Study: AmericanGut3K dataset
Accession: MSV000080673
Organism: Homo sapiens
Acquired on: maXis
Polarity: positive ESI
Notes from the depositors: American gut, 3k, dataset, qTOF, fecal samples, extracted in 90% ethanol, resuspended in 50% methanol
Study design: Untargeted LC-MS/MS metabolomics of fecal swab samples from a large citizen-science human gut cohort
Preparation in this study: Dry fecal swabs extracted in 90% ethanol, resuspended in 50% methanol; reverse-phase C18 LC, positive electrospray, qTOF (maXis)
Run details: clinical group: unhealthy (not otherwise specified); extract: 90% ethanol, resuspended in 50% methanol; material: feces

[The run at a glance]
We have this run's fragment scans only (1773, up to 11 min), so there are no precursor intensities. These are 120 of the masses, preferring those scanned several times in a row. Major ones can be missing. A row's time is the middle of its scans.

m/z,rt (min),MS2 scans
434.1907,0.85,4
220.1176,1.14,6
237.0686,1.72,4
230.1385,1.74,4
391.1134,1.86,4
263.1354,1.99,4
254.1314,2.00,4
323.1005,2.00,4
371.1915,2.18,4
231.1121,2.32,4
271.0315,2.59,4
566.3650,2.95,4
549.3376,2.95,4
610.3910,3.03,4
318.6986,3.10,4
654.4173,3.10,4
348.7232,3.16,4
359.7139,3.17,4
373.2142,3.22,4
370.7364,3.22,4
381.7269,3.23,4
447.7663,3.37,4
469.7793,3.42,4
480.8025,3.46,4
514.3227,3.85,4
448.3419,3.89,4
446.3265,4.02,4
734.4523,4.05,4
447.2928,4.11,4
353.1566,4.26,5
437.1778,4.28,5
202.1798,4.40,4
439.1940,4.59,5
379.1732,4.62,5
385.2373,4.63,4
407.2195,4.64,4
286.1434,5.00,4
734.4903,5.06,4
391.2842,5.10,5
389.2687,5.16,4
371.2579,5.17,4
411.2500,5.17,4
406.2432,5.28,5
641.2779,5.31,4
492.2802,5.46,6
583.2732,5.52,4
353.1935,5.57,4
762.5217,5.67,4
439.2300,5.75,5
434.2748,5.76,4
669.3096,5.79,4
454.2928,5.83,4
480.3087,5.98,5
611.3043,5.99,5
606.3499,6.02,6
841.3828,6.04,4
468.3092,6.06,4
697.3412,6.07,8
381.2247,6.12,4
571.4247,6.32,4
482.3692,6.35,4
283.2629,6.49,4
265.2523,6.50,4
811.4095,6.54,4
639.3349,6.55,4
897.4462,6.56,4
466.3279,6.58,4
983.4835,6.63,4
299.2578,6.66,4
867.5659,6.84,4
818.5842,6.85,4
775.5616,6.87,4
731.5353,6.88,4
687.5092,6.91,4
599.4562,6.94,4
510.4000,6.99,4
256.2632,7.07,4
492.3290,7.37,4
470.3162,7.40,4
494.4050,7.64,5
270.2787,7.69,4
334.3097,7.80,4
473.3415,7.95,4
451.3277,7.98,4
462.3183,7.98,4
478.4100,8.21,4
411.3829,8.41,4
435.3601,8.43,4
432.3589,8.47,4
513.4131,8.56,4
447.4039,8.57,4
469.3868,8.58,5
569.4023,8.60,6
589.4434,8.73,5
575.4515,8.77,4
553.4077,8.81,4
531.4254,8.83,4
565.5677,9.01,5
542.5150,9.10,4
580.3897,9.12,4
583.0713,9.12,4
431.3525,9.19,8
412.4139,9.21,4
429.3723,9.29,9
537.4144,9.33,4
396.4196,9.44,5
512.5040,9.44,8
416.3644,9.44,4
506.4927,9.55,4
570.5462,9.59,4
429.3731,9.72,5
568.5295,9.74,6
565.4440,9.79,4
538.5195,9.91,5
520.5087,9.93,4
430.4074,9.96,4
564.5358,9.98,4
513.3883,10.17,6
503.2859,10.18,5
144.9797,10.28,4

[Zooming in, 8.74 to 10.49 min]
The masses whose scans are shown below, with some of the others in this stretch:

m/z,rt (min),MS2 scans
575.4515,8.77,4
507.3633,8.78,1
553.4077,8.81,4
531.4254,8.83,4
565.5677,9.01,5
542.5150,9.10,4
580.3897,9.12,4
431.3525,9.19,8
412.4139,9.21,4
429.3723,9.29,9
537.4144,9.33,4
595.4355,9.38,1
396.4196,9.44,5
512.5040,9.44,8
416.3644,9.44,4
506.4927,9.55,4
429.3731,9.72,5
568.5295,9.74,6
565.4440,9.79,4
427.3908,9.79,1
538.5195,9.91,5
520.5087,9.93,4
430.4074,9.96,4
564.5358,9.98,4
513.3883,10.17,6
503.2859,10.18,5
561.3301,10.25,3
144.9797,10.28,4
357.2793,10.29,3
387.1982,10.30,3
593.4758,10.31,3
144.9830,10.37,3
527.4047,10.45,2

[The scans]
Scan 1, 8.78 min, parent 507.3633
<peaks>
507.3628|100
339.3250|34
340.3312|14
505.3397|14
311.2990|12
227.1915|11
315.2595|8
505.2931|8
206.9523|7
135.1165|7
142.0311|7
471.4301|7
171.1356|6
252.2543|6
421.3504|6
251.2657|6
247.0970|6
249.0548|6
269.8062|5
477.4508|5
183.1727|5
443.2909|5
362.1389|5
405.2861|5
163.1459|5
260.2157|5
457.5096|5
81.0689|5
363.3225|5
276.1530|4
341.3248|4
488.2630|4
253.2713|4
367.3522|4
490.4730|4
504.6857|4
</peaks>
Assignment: Low-mass fragments fit 135.1165 C10H15+, 81.0689 C6H9+.

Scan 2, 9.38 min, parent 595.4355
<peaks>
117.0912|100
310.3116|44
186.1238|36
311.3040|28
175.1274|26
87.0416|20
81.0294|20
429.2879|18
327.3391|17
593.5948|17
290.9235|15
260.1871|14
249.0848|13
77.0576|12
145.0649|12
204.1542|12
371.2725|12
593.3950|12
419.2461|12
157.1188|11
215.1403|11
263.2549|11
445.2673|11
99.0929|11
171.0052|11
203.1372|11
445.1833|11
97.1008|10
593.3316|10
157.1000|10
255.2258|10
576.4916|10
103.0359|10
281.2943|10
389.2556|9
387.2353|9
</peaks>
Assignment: Low-mass fragments fit 117.0912 C6H13O2+, 97.1008 C7H13+.

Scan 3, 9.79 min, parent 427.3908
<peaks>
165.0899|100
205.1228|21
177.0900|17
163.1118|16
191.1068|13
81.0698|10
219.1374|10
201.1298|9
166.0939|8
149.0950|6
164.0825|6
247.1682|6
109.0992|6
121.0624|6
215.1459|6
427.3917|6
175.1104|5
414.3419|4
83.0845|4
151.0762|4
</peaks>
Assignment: Best ion formula, uncertain: C30H51O+. A better scan would help confirm this. Some main peaks are unassigned, so the spectrum may be mixed.

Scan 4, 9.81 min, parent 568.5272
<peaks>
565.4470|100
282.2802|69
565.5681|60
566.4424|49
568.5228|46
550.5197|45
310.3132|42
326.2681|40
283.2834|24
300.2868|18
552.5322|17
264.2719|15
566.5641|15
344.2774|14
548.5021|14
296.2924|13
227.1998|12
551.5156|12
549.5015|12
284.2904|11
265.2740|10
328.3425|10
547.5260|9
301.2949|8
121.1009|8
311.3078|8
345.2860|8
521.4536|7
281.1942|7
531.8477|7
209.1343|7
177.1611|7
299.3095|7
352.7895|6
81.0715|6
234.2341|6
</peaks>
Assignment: Composition C35H70NO4+; not identified further. A better scan would help confirm this.

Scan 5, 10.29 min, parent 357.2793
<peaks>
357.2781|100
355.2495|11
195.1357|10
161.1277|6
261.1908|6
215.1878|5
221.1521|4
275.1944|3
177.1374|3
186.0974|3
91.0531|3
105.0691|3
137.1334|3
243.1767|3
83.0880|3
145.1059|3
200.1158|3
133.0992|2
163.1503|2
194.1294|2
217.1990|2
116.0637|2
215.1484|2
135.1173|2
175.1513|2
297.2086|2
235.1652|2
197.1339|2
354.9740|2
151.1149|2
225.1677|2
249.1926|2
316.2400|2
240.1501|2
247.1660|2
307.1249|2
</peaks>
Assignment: Composition C24H37O2+; not identified further. A better scan would help confirm this.

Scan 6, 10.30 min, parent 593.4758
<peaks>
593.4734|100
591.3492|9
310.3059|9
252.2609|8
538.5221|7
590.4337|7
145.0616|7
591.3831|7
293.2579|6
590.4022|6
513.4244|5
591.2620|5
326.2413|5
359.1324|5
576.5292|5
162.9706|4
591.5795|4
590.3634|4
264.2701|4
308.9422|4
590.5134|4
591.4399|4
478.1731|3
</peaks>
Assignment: Best ion formula, uncertain: C36H65O6+. A better scan would help confirm this.

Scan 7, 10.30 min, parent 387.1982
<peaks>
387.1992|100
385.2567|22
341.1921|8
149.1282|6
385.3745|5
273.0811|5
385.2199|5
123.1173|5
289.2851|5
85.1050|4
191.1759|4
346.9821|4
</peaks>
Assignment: Mass differences fit CH2O2 to 341.1921. Low-mass fragments fit 149.1282 C6H17N2O2+, 123.1173 C9H15+.

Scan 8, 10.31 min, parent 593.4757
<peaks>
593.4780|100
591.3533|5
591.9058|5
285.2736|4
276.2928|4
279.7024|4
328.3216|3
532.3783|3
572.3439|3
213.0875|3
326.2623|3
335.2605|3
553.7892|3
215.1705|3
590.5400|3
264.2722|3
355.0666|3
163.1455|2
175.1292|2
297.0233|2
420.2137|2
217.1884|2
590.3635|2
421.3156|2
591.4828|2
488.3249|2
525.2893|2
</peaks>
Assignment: Best ion formula, uncertain: C36H65O6+. A better scan would help confirm this.

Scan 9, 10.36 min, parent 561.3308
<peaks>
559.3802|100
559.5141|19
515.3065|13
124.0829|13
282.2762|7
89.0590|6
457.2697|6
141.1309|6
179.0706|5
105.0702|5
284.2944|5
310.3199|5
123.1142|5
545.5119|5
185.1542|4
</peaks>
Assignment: Low-mass fragments fit 105.0702 C8H9+, 89.0590 C4H9O2+.

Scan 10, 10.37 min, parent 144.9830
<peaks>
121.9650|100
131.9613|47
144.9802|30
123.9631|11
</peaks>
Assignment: Best ion formula, uncertain: C5H2N2NaS+. A better scan would help confirm this. Some main peaks are unassigned, so the spectrum may be mixed.

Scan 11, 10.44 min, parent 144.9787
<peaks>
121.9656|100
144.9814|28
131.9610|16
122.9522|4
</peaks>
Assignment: Likely inorganic or metal-containing ion. A better scan would help confirm this.

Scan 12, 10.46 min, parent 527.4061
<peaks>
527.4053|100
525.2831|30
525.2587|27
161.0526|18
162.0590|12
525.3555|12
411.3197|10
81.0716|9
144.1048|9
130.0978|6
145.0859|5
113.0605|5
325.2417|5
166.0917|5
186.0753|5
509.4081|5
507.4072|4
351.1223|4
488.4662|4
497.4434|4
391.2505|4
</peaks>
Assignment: Low-mass fragments fit 145.0859 C7H13O3+, 113.0605 C6H9O2+.

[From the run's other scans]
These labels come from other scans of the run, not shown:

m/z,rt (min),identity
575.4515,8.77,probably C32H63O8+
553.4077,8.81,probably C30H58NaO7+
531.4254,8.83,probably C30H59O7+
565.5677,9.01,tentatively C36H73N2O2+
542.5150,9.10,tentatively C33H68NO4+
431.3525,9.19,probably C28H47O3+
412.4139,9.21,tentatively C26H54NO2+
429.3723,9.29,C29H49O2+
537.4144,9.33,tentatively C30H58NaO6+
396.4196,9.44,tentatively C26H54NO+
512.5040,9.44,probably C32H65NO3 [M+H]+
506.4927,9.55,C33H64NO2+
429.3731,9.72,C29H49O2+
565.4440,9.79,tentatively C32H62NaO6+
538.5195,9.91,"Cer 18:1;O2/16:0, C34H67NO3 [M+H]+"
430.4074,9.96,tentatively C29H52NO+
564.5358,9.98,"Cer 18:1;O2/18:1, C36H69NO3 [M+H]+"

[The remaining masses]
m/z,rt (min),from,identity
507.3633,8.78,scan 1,no label
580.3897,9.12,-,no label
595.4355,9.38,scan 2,no label
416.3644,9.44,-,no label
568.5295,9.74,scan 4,probably C35H70NO4+
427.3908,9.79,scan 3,tentatively C30H51O+ (the spectrum may be mixed)
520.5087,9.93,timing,probably [M+H-H2O]+ of the molecule that gives 538.5195 (Cer 18:1;O2/16:0)
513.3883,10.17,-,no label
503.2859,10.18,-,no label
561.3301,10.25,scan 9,no label
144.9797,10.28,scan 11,probably an inorganic or metal-containing ion
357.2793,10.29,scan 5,probably C24H37O2+
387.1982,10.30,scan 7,no label
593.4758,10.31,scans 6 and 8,tentatively C36H65O6+
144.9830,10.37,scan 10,tentatively C5H2N2NaS+ (the spectrum may be mixed)
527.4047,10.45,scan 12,no label

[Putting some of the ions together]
- At 9.91 min, 2 masses probably come from one molecule, Cer 18:1;O2/16:0 (C34H67NO3): 538.5195 [M+H]+ and 520.5087 [M+H-H2O]+.